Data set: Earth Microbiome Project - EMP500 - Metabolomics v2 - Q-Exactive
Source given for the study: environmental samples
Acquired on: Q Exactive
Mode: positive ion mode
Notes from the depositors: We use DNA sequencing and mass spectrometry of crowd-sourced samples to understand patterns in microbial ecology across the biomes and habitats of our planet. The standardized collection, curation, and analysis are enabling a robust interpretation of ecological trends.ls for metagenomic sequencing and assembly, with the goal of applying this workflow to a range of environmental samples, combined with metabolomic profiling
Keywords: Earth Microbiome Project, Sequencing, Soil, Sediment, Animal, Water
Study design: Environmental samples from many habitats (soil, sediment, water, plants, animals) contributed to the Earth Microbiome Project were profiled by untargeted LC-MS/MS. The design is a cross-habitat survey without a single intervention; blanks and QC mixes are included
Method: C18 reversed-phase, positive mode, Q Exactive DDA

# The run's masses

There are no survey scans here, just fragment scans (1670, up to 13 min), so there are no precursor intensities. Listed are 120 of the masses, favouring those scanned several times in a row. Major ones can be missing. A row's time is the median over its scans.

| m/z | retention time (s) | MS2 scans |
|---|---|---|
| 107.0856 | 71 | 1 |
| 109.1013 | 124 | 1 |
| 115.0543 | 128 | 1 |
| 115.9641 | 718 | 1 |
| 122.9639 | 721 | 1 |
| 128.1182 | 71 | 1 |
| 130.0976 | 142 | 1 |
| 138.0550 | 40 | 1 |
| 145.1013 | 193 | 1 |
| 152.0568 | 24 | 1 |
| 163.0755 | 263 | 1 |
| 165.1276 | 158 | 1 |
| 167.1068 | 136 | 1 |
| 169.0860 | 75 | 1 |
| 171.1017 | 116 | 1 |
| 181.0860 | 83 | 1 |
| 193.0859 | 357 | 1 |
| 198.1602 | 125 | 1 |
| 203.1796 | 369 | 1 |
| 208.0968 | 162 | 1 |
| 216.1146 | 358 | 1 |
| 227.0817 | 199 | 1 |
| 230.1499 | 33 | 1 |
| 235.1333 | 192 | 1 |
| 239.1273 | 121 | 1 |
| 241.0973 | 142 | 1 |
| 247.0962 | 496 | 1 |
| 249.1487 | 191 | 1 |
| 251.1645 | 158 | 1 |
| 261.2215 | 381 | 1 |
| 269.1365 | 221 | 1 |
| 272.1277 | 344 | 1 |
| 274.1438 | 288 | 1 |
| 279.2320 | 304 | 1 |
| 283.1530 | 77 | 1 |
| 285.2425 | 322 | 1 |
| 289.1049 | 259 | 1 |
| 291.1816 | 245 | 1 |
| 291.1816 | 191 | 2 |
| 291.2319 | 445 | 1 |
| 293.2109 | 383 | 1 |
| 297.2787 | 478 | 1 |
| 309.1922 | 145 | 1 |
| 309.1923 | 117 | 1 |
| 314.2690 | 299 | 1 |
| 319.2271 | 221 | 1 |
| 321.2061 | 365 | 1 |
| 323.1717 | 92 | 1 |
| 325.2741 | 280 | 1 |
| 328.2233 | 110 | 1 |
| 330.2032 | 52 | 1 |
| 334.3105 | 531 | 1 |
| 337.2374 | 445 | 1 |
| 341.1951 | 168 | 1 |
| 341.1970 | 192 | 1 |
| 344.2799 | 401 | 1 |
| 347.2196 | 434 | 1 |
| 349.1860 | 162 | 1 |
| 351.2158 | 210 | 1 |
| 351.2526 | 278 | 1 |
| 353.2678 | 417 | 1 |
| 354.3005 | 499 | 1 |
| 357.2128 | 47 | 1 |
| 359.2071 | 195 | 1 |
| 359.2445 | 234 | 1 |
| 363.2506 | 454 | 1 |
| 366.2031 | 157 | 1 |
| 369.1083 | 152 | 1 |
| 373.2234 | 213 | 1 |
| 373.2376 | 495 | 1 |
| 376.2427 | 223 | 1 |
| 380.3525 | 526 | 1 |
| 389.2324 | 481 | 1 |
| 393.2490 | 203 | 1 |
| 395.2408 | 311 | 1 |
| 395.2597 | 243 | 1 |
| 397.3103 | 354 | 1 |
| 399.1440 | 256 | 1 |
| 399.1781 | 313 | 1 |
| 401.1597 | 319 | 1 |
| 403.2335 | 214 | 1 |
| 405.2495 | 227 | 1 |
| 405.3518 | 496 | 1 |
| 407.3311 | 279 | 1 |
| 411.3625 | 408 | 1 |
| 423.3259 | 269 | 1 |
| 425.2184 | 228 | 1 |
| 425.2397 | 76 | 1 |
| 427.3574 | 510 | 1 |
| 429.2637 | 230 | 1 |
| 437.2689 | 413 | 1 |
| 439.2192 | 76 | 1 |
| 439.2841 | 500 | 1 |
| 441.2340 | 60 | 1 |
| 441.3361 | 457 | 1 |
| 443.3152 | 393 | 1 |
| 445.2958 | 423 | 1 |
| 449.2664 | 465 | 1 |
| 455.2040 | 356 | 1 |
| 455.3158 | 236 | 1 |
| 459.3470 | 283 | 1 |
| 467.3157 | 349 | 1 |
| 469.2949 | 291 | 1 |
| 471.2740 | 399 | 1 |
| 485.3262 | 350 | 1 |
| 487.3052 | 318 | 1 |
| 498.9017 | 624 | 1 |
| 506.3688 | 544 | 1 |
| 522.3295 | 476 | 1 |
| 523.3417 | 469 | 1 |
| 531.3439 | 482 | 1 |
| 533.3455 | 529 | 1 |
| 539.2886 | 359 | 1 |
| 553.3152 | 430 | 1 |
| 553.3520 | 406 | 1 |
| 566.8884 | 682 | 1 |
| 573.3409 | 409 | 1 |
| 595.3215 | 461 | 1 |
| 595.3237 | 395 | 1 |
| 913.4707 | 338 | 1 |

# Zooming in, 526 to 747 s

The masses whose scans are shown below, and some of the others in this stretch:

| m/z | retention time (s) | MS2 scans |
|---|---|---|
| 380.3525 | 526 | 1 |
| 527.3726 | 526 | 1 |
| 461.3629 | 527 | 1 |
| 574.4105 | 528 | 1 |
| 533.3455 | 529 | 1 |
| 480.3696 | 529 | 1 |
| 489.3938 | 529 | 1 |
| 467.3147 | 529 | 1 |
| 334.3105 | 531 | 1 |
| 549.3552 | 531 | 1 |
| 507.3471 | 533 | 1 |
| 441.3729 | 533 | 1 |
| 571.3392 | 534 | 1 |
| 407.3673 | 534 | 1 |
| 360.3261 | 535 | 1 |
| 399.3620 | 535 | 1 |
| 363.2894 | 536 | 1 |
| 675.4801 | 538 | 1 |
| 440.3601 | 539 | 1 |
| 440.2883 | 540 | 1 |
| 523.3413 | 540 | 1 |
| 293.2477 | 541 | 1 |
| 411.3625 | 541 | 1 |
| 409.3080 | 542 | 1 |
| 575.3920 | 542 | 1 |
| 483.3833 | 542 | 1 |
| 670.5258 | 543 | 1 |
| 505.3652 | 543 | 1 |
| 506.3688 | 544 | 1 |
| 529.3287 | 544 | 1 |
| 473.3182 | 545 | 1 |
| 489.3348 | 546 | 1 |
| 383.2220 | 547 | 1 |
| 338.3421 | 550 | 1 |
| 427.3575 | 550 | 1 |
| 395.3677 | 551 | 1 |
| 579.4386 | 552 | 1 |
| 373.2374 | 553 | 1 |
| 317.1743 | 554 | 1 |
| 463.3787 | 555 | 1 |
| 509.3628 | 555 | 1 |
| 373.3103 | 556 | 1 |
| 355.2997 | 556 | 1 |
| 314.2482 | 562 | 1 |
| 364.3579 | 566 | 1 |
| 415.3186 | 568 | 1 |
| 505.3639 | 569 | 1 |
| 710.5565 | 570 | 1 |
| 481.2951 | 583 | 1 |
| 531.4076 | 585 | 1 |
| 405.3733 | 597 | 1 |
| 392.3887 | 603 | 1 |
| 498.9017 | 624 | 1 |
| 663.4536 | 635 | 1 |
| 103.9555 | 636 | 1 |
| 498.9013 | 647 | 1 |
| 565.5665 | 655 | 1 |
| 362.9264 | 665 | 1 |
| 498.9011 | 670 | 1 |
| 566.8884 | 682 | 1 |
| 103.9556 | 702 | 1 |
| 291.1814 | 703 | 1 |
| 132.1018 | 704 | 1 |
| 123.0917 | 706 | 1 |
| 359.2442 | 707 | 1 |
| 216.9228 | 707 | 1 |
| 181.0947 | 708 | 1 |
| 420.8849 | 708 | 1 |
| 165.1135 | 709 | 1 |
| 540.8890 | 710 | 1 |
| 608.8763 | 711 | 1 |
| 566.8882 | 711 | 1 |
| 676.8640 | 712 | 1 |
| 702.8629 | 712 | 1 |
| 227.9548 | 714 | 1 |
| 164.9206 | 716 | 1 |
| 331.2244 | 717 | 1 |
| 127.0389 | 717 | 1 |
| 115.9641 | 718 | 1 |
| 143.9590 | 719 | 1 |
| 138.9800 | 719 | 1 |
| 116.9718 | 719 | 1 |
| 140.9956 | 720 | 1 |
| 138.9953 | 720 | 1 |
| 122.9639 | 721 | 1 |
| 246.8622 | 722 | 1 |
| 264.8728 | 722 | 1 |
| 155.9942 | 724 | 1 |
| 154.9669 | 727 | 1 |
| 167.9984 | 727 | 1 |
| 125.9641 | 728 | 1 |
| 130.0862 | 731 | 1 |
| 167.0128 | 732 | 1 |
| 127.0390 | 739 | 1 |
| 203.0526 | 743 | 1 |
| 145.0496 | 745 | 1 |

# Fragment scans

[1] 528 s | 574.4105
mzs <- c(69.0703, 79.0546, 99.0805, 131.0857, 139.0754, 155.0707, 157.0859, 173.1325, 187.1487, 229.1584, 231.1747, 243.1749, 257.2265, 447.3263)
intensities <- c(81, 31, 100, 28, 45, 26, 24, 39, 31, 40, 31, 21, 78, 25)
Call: Best ion formula, uncertain: C34H56NO6+. Confidence 0.84.
Peak assignments:
69.0703: C5H9+
79.0546: C6H7+
99.0805: C6H11O+
131.0857: C10H11+
139.0754: C8H11O2+
155.0707: C8H11O3+
157.0859: C8H13O3+
173.1325: C13H17+
187.1487: C14H19+
229.1584: C16H21O+
231.1747: C16H23O+
243.1749: C17H23O+
257.2265: C19H29+
447.3263: C31H43O2+

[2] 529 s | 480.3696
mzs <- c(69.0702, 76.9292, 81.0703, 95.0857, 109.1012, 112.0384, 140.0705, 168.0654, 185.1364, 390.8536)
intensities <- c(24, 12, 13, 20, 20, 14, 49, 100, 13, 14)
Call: By mass alone: 168.0654 C8H10NO3+, 140.0705 C7H10NO2+, 109.1012 C8H13+, 95.0857 C7H11+, 81.0703 C6H9+, 69.0702 C5H9+.

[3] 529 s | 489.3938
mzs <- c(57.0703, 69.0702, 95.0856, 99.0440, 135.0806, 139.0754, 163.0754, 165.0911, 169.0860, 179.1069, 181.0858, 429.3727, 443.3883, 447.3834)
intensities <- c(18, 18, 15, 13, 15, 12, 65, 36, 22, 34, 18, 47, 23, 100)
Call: The ion is C31H53O4+. Confidence 1.00.
Peak assignments:
57.0703: C4H9+
69.0702: C5H9+
95.0856: C7H11+
99.0440: C5H7O2+
135.0806: C9H11O+
139.0754: C8H11O2+
163.0754: C10H11O2+
165.0911: C10H13O2+
169.0860: C9H13O3+
179.1069: C11H15O2+
181.0858: C10H13O3+
429.3727: C29H49O2+ (C2H4O2 lost)
443.3883: C30H51O2+ (CH2O2 lost)
447.3834: C29H51O3+ (C2H2O lost)

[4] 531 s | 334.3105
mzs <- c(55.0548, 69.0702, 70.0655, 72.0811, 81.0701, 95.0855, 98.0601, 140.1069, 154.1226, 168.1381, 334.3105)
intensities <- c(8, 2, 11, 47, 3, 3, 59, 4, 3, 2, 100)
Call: The ion is C22H40NO+. Confidence 1.00.
Peak assignments:
55.0548: C4H7+
70.0655: C4H8N+
72.0811: C4H10N+
81.0701: C6H9+
95.0855: C7H11+
98.0601: C5H8NO+
140.1069: C8H14NO+
154.1226: C9H16NO+
334.3105: C22H40NO+ (precursor)

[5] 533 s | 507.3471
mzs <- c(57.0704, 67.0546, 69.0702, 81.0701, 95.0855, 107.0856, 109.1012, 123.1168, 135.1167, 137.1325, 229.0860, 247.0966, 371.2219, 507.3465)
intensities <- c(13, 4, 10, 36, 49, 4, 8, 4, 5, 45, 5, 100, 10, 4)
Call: Best ion formula, uncertain: C33H47O4+. Confidence 0.62.
Peak assignments:
57.0704: C4H9+
67.0546: C5H7+
69.0702: C5H9+
81.0701: C6H9+
95.0855: C7H11+
107.0856: C8H11+
109.1012: C8H13+
137.1325: C10H17+
229.0860: C14H13O3+
247.0966: C14H15O4+
371.2219: C23H31O4+
507.3465: C33H47O4+ (precursor)

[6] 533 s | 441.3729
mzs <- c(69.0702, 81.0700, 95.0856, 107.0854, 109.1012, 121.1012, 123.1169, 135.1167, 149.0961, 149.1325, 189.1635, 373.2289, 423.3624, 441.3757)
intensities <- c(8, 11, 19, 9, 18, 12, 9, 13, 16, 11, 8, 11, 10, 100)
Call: [M+H]+ of C30H48O2. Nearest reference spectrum 11-oxo-alpha-amyrin, CC1CCC2(C)CCC3(C)C(=CC(=O)C4C5(C)CCC(O)C(C)(C)C5CCC43C)C2C1C; the fit is partial, so an isomer is as likely. Could also be 22-Hydoxy-2-hopen-1-one (CC(C)(O)C1CCC2(C)C1CCC1(C)C2CCC2C3(C)C(=O)C=CC(C)(C)C3CCC21C).
Peak assignments:
69.0702: C5H9+
81.0700: C6H9+
95.0856: C7H11+
107.0854: C8H11+
109.1012: C8H13+
149.0961: C10H13O+
149.1325: C11H17+
189.1635: C14H21+
423.3624: C30H47O+ (H2O lost)
441.3757: C30H49O2+ (precursor)

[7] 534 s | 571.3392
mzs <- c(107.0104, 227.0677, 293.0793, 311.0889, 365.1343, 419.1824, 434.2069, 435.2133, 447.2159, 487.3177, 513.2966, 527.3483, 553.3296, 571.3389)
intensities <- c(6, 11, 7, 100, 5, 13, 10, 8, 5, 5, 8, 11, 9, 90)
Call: Formula candidates: C35H48NaO5+ 0.30. Losses from the precursor: CO2 to 527.3483.

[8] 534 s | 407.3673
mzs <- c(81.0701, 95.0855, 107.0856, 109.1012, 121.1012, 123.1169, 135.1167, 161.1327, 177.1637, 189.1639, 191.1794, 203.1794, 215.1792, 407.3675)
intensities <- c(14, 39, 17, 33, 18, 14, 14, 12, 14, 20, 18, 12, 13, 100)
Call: The ion is C30H47+. Confidence 0.96.
Peak assignments:
81.0701: C6H9+
95.0855: C7H11+
107.0856: C8H11+
109.1012: C8H13+
161.1327: C12H17+
177.1637: C13H21+
189.1639: C14H21+
191.1794: C14H23+
203.1794: C15H23+
215.1792: C16H23+
407.3675: C30H47+ (precursor)
Chance of each structure for C30H50O2 [M+H-2H2O]+:
Betulin, C=C(C)C1CCC2(CO)CCC3(C)C(CCC4C5(C)CCC(O)C(C)(C)C5CCC43C)C12: 13%
other: 87%

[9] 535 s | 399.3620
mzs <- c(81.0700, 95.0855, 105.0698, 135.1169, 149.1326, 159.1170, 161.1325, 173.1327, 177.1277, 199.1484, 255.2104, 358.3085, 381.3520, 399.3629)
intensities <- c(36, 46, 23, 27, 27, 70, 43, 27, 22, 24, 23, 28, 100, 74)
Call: The ion is C28H47O+. Confidence 1.00. Class: Steroids and steroid derivatives.
Peak assignments:
81.0700: C6H9+
95.0855: C7H11+
105.0698: C8H9+
149.1326: C11H17+
159.1170: C12H15+
161.1325: C12H17+
173.1327: C13H17+
177.1277: C12H17O+
199.1484: C15H19+
255.2104: C19H27+
381.3520: C28H45+ (H2O lost)
399.3629: C28H47O+ (precursor)

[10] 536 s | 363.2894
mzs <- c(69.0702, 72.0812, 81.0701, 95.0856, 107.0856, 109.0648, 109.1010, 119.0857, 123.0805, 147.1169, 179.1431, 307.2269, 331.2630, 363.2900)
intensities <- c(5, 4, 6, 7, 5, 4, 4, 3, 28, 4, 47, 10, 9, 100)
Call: Ion C23H39O3+, likely [M+H]+ of C23H38O3; structure open. Confidence 0.82.
Peak assignments:
69.0702: C5H9+
81.0701: C6H9+
95.0856: C7H11+
107.0856: C8H11+
109.0648: C7H9O+
109.1010: C8H13+
119.0857: C9H11+
123.0805: C8H11O+
179.1431: C12H19O+
307.2269: C19H31O3+ (C4H8 lost)
331.2630: C22H35O2+ (CH4O lost)
363.2900: C23H39O3+ (precursor)
Chance of each structure for C23H38O3 [M+H]+:
methyl 11-(3,4-dimethyl-5-pentylfuran-2-yl)undec-10-enoate, CCCCCc1oc(C=CCCCCCCCCC(=O)OC)c(C)c1C: 19%
other: 81%

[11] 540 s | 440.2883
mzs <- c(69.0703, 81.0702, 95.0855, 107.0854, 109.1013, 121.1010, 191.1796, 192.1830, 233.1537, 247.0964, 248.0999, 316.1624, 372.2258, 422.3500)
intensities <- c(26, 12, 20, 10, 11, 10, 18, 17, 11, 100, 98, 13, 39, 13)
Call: Losses from the precursor: C5H8 to 372.2258. By mass alone: 109.1013 C8H13+, 107.0854 C8H11+, 95.0855 C7H11+, 81.0702 C6H9+, 69.0703 C5H9+.

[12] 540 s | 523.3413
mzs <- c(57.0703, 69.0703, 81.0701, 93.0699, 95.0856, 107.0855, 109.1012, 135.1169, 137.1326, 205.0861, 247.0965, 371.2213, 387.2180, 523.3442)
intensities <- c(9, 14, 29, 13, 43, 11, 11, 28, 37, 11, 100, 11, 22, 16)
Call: Formula candidates: C33H47O5+ 0.75. If C33H47O5+: assigned ions: 387.2180 C23H31O5+, 371.2213 C23H31O4+, 247.0965 C14H15O4+, 205.0861 C12H13O3+, 137.1326 C10H17+, 109.1012 C8H13+, 107.0855 C8H11+, 95.0856 C7H11+, 93.0699 C7H9+, 81.0701 C6H9+, 69.0703 C5H9+, 57.0703 C4H9+.

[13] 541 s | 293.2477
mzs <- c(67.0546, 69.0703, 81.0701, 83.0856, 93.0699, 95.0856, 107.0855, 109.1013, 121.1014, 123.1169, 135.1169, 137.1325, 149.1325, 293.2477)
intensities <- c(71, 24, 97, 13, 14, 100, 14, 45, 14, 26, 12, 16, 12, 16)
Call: The ion is C19H33O2+. Confidence 1.00.
Peak assignments:
67.0546: C5H7+
69.0703: C5H9+
81.0701: C6H9+
83.0856: C6H11+
93.0699: C7H9+
95.0856: C7H11+
107.0855: C8H11+
109.1013: C8H13+
137.1325: C10H17+
149.1325: C11H17+
293.2477: C19H33O2+ (precursor)

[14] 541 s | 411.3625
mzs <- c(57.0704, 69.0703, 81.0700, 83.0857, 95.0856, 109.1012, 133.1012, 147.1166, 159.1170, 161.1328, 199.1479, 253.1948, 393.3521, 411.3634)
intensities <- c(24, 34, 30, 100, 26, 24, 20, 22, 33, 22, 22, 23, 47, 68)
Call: The ion is C29H47O+. Confidence 1.00. Class: Steroids and steroid derivatives.
Peak assignments:
57.0704: C4H9+
69.0703: C5H9+
81.0700: C6H9+
83.0857: C6H11+
95.0856: C7H11+
109.1012: C8H13+
159.1170: C12H15+
161.1328: C12H17+
199.1479: C15H19+
253.1948: C19H25+
393.3521: C29H45+ (H2O lost)
411.3634: C29H47O+ (precursor)

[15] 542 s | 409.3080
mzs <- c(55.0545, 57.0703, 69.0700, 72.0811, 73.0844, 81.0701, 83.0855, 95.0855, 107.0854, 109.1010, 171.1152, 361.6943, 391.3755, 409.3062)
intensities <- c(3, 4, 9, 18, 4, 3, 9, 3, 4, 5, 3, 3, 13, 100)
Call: By mass alone: 109.1010 C8H13+, 107.0854 C8H11+, 95.0855 C7H11+, 83.0855 C6H11+, 81.0701 C6H9+, 72.0811 C4H10N+, 69.0700 C5H9+, 57.0703 C4H9+, 55.0545 C4H7+.

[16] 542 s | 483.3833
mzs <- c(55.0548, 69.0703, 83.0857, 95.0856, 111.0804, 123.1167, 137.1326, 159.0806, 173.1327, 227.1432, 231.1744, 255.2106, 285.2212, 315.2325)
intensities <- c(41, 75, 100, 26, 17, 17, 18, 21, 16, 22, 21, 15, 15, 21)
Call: The ion is C32H51O3+. Confidence 0.97.
Peak assignments:
55.0548: C4H7+
69.0703: C5H9+
83.0857: C6H11+
95.0856: C7H11+
111.0804: C7H11O+
137.1326: C10H17+
159.0806: C11H11O+
173.1327: C13H17+
227.1432: C16H19O+
231.1744: C16H23O+
255.2106: C19H27+
285.2212: C20H29O+
315.2325: C21H31O2+
Chance of each structure for C32H50O3 [M+H]+:
CCCC(CC1CC(=O)c2c(C)c(CCC(C)CC)cc(C(C)C)c2C1)C(CC)C(=O)CC(C)=O: 6%
CCCC(CC1CC(=O)c2c(C)c(CCCC(C)C)cc(C(C)C)c2C1)C(CC)C(=O)CC(C)=O: 5%
CCCCCCC(C)(C)c1ccc2c(c1C)C(=O)CC(CC(CCC)C(CC)C(=O)CC(C)=O)C2: 4%
CCCCCCc1cc(C(C)C)c2c(c1C)C(=O)CC(CC(CCC)C(CC)C(=O)CC(C)=O)C2: 3%
other: 82%

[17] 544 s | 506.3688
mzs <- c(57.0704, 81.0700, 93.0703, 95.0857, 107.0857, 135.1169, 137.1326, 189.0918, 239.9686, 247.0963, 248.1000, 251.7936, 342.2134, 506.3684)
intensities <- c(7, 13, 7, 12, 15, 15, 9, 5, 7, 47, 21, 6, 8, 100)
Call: By mass alone: 137.1326 C10H17+, 107.0857 C8H11+, 95.0857 C7H11+, 93.0703 C7H9+, 81.0700 C6H9+, 57.0704 C4H9+.

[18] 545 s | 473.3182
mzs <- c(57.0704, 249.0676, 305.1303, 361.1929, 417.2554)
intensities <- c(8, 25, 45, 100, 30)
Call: Ion C29H46O3P+, likely [M+H]+ of C29H45O3P; structure open. Confidence 0.92. Class: Benzene and substituted derivatives.
Peak assignments:
57.0704: C4H9+
249.0676: C13H14O3P+
305.1303: C17H22O3P+
361.1929: C21H30O3P+
417.2554: C25H38O3P+ (C4H8 lost)
Chance of each structure for C29H45O3P [M+H]+:
CC(C)(C)c1ccc(OP(C)(=O)Oc2ccc(C(C)(C)C)cc2C(C)(C)C)c(C(C)(C)C)c1: 25%
bis(2,4-ditert-butylphenyl) methyl phosphite, COP(Oc1ccc(C(C)(C)C)cc1C(C)(C)C)Oc1ccc(C(C)(C)C)cc1C(C)(C)C: 14%
Cc1cc(C(C)(C)C)c(OP(O)Oc2ccc(C(C)(C)C)cc2C(C)(C)C)c(C(C)(C)C)c1: 11%
other: 50%

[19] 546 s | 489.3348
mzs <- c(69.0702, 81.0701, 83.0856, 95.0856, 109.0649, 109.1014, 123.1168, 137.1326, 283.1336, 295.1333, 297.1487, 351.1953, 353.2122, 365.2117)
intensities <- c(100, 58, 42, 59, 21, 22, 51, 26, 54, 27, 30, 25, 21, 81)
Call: By mass alone: 137.1326 C10H17+, 109.1014 C8H13+, 109.0649 C7H9O+, 95.0856 C7H11+, 83.0856 C6H11+, 81.0701 C6H9+, 69.0702 C5H9+.

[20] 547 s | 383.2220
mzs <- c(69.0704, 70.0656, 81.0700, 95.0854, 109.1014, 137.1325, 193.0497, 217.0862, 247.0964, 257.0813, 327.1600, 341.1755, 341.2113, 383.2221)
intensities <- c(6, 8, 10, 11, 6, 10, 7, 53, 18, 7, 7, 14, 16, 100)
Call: Losses from the precursor: C2H2O to 341.2113, C3H6 to 341.1755, C4H8 to 327.1600. By mass alone: 137.1325 C10H17+, 109.1014 C8H13+, 95.0854 C7H11+, 81.0700 C6H9+, 70.0656 C4H8N+, 69.0704 C5H9+.

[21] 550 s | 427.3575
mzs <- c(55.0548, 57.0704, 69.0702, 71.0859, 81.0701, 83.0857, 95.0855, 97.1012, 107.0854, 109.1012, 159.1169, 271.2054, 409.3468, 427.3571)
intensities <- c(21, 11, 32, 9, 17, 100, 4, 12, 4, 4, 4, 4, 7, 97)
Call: Ion C29H47O2+, likely [M+H]+ of C29H46O2; structure open. Confidence 0.95. Class: Steroids and steroid derivatives.
Peak assignments:
55.0548: C4H7+
57.0704: C4H9+
69.0702: C5H9+
71.0859: C5H11+
81.0701: C6H9+
83.0857: C6H11+
95.0855: C7H11+
97.1012: C7H13+
107.0854: C8H11+
109.1012: C8H13+
409.3468: C29H45O+ (H2O lost)
427.3571: C29H47O2+ (precursor)
Chance of each structure for C29H46O2 [M+H]+:
6-Hydroxystigmasta-4,22-dien-3-one, CCC(C=CC(C)C1CCC2C3CC(O)C4=CC(=O)CCC4(C)C3CCC12C)C(C)C: 10%
7-Oxostigmasterol, CCC(C=CC(C)C1CCC2C3C(=O)C=C4CC(O)CCC4(C)C3CCC12C)C(C)C: 10%
CCC(C=CC(C)C1CCC2C3CC(=O)C4CC5OC5CC4(C)C3CCC12C)C(C)C: 7%
CCC(C=CC(C)C1CCC2C3CC=C4CC(O)CC(=O)C4(C)C3CCC12C)C(C)C: 4%
other: 69%

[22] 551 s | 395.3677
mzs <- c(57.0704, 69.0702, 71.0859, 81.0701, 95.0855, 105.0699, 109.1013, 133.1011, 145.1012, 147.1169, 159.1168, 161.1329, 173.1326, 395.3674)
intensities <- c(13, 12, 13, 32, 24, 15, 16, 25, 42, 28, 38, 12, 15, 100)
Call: The ion is C29H47+. Confidence 0.99. Class: Steroids and steroid derivatives.
Peak assignments:
57.0704: C4H9+
69.0702: C5H9+
71.0859: C5H11+
81.0701: C6H9+
95.0855: C7H11+
105.0699: C8H9+
109.1013: C8H13+
145.1012: C11H13+
159.1168: C12H15+
161.1329: C12H17+
173.1326: C13H17+
395.3674: C29H47+ (precursor)

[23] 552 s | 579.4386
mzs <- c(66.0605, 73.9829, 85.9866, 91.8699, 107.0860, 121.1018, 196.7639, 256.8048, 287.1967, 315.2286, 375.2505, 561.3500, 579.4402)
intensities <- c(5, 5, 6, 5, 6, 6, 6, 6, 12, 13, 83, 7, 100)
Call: The ion is C36H60NaO4+. Another ion of the same compound would help confirm this. Confidence 0.98.
Peak assignments:
107.0860: C8H11+
315.2286: C19H32NaO2+
375.2505: C21H36NaO4+
579.4402: C36H60NaO4+ (precursor)

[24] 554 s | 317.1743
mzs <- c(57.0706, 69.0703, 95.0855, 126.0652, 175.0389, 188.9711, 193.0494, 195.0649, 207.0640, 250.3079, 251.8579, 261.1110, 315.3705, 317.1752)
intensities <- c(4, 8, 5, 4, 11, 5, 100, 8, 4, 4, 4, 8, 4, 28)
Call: The ion is C19H25O4+. Confidence 0.99.
Peak assignments:
69.0703: C5H9+
95.0855: C7H11+
175.0389: C10H7O3+
193.0494: C10H9O4+
195.0649: C10H11O4+
317.1752: C19H25O4+ (precursor)

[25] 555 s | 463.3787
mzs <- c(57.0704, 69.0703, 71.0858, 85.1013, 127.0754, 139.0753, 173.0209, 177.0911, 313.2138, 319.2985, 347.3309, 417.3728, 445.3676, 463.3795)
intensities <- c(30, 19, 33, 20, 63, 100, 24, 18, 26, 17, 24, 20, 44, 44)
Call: The ion is C29H51O4+. Confidence 0.98.
Peak assignments:
57.0704: C4H9+
69.0703: C5H9+
71.0858: C5H11+
85.1013: C6H13+
127.0754: C7H11O2+
139.0753: C8H11O2+
177.0911: C11H13O2+
347.3309: C24H43O+
417.3728: C28H49O2+ (CH2O2 lost)
445.3676: C29H49O3+ (H2O lost)
463.3795: C29H51O4+ (precursor)

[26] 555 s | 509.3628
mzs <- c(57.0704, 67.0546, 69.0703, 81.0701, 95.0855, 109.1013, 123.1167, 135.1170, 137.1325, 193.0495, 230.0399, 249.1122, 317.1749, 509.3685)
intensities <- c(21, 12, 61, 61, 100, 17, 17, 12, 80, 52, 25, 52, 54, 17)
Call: Best ion formula, uncertain: C33H49O4+. Confidence 0.78.
Peak assignments:
57.0704: C4H9+
67.0546: C5H7+
69.0703: C5H9+
81.0701: C6H9+
95.0855: C7H11+
109.1013: C8H13+
137.1325: C10H17+
193.0495: C10H9O4+
249.1122: C14H17O4+
317.1749: C19H25O4+
509.3685: C33H49O4+ (precursor)

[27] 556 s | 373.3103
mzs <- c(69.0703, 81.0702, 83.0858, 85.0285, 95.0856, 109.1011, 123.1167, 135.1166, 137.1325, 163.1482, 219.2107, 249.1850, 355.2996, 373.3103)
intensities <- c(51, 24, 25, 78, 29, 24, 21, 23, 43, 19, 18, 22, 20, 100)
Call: The ion is C25H41O2+. Confidence 0.97.
Peak assignments:
69.0703: C5H9+
81.0702: C6H9+
83.0858: C6H11+
85.0285: C4H5O2+
95.0856: C7H11+
109.1011: C8H13+
137.1325: C10H17+
163.1482: C12H19+
219.2107: C16H27+
249.1850: C16H25O2+
355.2996: C25H39O+ (H2O lost)
373.3103: C25H41O2+ (precursor)

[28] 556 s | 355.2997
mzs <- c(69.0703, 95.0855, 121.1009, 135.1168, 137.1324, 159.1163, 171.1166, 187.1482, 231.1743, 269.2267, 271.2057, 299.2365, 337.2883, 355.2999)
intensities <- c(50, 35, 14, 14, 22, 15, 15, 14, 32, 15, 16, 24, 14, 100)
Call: Best ion formula, uncertain: C25H39O+. Confidence 0.80.
Peak assignments:
69.0703: C5H9+
95.0855: C7H11+
137.1324: C10H17+
159.1163: C12H15+
171.1166: C13H15+
187.1482: C14H19+
231.1743: C16H23O+
269.2267: C20H29+ (C5H10O lost)
271.2057: C19H27O+ (C6H12 lost)
299.2365: C21H31O+ (C4H8 lost)
337.2883: C25H37+ (H2O lost)
355.2999: C25H39O+ (precursor)

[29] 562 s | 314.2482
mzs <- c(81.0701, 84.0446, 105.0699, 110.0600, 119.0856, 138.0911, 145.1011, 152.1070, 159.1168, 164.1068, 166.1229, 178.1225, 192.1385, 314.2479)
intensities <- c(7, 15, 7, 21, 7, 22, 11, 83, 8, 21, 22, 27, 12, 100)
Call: Best ion formula, uncertain: C21H32NO+. Confidence 0.79.
Peak assignments:
81.0701: C6H9+
84.0446: C4H6NO+
105.0699: C8H9+
110.0600: C6H8NO+
119.0856: C9H11+
138.0911: C8H12NO+
145.1011: C11H13+
152.1070: C9H14NO+
159.1168: C12H15+
164.1068: C10H14NO+
166.1229: C10H16NO+
178.1225: C11H16NO+
192.1385: C12H18NO+
314.2479: C21H32NO+ (precursor)

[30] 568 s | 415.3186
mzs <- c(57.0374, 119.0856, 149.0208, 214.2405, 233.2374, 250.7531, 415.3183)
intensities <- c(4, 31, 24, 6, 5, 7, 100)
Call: The ion is C25H44NaO3+. Another ion of the same compound would help confirm this. Confidence 0.97.
Peak assignments:
119.0856: C9H11+
149.0208: C6H6NaO3+
415.3183: C25H44NaO3+ (precursor)

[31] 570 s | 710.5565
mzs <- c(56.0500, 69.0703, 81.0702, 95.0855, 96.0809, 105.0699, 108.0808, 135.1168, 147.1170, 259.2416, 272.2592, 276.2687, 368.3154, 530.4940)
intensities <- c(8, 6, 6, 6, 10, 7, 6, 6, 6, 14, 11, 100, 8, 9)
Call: The ion is C41H76NO8+. Confidence 1.00. Class: Sphingolipids.
Peak assignments:
56.0500: C3H6N+
69.0703: C5H9+
81.0702: C6H9+
95.0855: C7H11+
96.0809: C6H10N+
105.0699: C8H9+
108.0808: C7H10N+
259.2416: C19H31+
272.2592: C16H34NO2+
276.2687: C19H34N+
368.3154: C22H42NO3+
530.4940: C35H64NO2+

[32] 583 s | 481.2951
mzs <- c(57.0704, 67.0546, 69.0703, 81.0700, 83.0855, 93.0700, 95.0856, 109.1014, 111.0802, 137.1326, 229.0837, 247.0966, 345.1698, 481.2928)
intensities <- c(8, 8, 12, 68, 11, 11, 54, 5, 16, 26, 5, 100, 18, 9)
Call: Best ion formula, uncertain: C30H41O5+. Confidence 0.59.
Peak assignments:
57.0704: C4H9+
67.0546: C5H7+
69.0703: C5H9+
81.0700: C6H9+
83.0855: C6H11+
93.0700: C7H9+
95.0856: C7H11+
109.1014: C8H13+
111.0802: C7H11O+
137.1326: C10H17+
247.0966: C14H15O4+
345.1698: C20H25O5+
481.2928: C30H41O5+ (precursor)

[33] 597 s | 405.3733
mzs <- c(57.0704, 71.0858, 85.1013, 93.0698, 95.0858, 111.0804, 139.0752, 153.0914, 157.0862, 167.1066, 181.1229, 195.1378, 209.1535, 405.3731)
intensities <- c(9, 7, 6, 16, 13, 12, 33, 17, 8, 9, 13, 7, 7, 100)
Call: Formula only (level 4): ion C27H49O2+; adduct uncertain.
Peak assignments:
57.0704: C4H9+
71.0858: C5H11+
85.1013: C6H13+
93.0698: C7H9+
95.0858: C7H11+
111.0804: C7H11O+
139.0752: C8H11O2+
153.0914: C9H13O2+
167.1066: C10H15O2+
181.1229: C11H17O2+
195.1378: C12H19O2+
209.1535: C13H21O2+
405.3731: C27H49O2+ (precursor)

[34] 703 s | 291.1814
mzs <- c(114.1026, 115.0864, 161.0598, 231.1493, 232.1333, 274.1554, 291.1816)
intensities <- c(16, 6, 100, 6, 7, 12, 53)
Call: Ion C15H23N4O2+, likely [M+H]+ of C15H22N4O2; structure open. Confidence 0.99.
Peak assignments:
114.1026: C5H12N3+
115.0864: C5H11N2O+
161.0598: C10H9O2+
231.1493: C14H19N2O+ (CH4N2O lost)
232.1333: C14H18NO2+ (CH5N3 lost)
274.1554: C15H20N3O2+ (NH3 lost)
291.1816: C15H23N4O2+ (precursor)
Chance of each structure for C15H22N4O2 [M+H]+:
COc1ccc(C=CC(=O)NCCCCNC(=N)N)cc1 (in silico): 16%
Cc1cc(C=CC(=O)NCCCCNC(=N)N)ccc1O (in silico): 3%
COc1cccc(C=CC(=O)NCCCCNC(=N)N)c1 (in silico): 3%
other: 78%

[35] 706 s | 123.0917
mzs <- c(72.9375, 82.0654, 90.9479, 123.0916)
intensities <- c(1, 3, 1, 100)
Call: The ion is C7H11N2+. Confidence 1.00.
Peak assignments:
82.0654: C5H8N+ (C2H3N lost)
123.0916: C7H11N2+ (precursor)

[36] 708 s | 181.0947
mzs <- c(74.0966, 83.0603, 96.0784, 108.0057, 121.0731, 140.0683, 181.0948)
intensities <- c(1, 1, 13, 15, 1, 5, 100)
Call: Ion C7H14N2NaO2+, likely [M+Na]+ of C7H14N2O2; structure open. Confidence 0.97.
Peak assignments:
74.0966: C4H12N+
83.0603: C4H7N2+ (C3H7NaO2 lost)
96.0784: C4H11NNa+ (C3H3NO2 lost)
108.0057: C3H3NNaO2+ (C4H11N lost)
121.0731: C5H10N2Na+ (C2H4O2 lost)
140.0683: C5H11NNaO2+ (C2H3N lost)
181.0948: C7H14N2NaO2+ (precursor)
Chance of each structure for C7H14N2O2 [M+Na]+:
N-(diethylcarbamoyl)acetamide, CCN(CC)C(=O)NC(C)=O: 14%
other: 86%

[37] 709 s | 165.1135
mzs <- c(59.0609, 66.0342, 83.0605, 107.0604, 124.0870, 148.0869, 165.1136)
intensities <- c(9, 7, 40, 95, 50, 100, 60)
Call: The ion is C8H13N4+. Confidence 1.00.
Peak assignments:
59.0609: C2H7N2+
66.0342: C4H4N+ (C4H9N3 lost)
83.0605: C4H7N2+ (C4H6N2 lost)
107.0604: C6H7N2+ (C2H6N2 lost)
124.0870: C6H10N3+ (C2H3N lost)
148.0869: C8H10N3+ (NH3 lost)
165.1136: C8H13N4+ (precursor)

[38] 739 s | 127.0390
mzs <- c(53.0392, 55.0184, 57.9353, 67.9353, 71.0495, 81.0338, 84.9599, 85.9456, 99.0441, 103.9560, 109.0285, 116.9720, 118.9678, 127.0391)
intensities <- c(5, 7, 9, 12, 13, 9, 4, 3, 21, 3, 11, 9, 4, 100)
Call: The ion is C6H7O3+. Confidence 1.00.
Peak assignments:
53.0392: C4H5+ (C2H2O3 lost)
55.0184: C3H3O+ (C3H4O2 lost)
71.0495: C4H7O+ (C2O2 lost)
81.0338: C5H5O+ (CH2O2 lost)
99.0441: C5H7O2+ (CO lost)
109.0285: C6H5O2+ (H2O lost)
127.0391: C6H7O3+ (precursor)

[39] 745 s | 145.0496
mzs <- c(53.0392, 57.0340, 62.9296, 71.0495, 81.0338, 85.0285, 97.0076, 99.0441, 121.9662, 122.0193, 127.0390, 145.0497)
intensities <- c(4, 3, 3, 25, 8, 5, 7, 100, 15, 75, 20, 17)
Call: The ion is C6H9O4+. Confidence 1.00.
Peak assignments:
53.0392: C4H5+ (C2H4O4 lost)
71.0495: C4H7O+ (C2H2O3 lost)
81.0338: C5H5O+ (CH2O2 + H2O lost)
85.0285: C4H5O2+ (C2H4O2 lost)
99.0441: C5H7O2+ (CH2O2 lost)
127.0390: C6H7O3+ (H2O lost)
145.0497: C6H9O4+ (precursor)

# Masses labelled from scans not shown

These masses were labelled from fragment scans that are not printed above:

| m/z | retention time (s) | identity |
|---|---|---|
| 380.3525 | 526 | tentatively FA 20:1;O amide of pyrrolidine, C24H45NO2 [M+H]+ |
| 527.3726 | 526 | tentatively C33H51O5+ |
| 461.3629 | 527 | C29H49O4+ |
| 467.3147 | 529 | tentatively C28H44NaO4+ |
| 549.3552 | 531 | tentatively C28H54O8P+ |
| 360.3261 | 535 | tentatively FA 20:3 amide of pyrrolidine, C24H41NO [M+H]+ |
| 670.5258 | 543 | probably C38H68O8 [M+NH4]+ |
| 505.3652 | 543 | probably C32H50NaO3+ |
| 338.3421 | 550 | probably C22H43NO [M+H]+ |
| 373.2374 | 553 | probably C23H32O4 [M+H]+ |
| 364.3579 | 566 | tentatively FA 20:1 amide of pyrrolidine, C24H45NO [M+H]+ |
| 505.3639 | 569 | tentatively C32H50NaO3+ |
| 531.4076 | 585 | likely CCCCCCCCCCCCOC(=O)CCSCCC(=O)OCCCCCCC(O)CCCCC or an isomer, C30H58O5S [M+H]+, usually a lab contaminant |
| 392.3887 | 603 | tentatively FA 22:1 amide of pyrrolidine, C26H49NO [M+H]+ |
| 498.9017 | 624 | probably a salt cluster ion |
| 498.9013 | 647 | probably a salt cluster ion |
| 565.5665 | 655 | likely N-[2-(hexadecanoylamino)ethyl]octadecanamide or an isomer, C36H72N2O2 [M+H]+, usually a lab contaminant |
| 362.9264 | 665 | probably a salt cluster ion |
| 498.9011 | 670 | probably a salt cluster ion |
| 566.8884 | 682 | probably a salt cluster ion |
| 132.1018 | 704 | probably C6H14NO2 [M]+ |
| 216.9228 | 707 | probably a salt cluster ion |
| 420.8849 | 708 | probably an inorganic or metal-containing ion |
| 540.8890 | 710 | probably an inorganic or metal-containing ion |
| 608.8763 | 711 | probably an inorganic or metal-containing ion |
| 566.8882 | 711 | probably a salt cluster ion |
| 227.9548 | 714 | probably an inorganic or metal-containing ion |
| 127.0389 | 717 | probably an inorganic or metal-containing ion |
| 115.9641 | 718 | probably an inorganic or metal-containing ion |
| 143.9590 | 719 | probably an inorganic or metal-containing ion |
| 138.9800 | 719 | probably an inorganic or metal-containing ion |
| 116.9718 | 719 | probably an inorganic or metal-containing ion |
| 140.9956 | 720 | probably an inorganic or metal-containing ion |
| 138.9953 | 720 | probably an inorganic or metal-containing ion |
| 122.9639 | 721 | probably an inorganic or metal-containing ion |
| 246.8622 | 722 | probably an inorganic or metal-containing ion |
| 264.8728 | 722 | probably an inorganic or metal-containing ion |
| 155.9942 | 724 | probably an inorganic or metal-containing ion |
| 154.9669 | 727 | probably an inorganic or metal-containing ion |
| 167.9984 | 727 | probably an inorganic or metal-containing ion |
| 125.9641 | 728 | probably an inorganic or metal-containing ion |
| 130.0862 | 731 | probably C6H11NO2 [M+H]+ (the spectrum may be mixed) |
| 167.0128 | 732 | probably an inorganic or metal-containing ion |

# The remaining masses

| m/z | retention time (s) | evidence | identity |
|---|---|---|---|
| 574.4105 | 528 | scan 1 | tentatively C34H56NO6+ |
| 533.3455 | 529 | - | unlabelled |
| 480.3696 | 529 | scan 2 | unlabelled |
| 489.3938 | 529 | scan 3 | C31H53O4+ |
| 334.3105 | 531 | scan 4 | C22H40NO+ |
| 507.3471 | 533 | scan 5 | tentatively C33H47O4+ |
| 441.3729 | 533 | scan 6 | tentatively 11-oxo-alpha-amyrin or an isomer, C30H48O2 [M+H]+ |
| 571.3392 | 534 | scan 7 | unlabelled |
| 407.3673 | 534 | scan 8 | C30H47+ |
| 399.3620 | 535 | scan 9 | C28H47O+ |
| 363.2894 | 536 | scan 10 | probably C23H38O3 [M+H]+ |
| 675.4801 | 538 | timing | probably [M+Na]+ of the molecule that gives 670.5258 (C38H68O8) |
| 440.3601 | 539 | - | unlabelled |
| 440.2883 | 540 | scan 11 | unlabelled |
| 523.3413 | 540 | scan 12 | unlabelled |
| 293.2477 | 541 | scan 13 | C19H33O2+ |
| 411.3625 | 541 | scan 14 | C29H47O+ |
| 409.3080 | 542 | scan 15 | unlabelled |
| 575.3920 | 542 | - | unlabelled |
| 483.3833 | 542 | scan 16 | C32H51O3+ |
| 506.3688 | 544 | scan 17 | unlabelled |
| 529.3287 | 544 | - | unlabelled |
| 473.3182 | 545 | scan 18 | probably C29H45O3P [M+H]+ |
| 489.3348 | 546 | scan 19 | unlabelled |
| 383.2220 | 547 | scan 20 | unlabelled |
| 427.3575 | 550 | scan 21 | probably C29H46O2 [M+H]+ |
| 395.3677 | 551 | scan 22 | C29H47+ |
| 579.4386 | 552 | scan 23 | probably C36H60NaO4+ |
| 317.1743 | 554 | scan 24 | C19H25O4+ |
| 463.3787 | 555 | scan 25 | C29H51O4+ |
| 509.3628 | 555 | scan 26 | tentatively C33H49O4+ |
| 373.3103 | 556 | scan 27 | C25H41O2+ |
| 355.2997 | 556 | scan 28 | tentatively C25H39O+ |
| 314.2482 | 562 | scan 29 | tentatively C21H32NO+ |
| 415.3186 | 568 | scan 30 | probably C25H44NaO3+ |
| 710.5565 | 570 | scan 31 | C41H76NO8+ |
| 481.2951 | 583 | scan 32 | tentatively C30H41O5+ |
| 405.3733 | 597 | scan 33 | C27H49O2+ |
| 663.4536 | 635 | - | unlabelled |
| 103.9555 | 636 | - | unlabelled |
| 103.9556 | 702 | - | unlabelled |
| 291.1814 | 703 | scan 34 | probably C15H22N4O2 [M+H]+ |
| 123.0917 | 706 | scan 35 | C7H11N2+ |
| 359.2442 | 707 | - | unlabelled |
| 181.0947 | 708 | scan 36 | probably C7H14N2O2 [M+Na]+ |
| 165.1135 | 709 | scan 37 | C8H13N4+ |
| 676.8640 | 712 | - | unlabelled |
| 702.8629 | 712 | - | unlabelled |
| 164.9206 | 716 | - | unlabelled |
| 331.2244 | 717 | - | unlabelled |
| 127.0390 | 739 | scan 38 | C6H7O3+ |
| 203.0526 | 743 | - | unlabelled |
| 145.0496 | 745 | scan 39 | C6H9O4+ |

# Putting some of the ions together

- At 543 s, 2 masses probably come from one molecule, C38H68O8: 670.5258 [M+NH4]+ and 675.4801 [M+Na]+.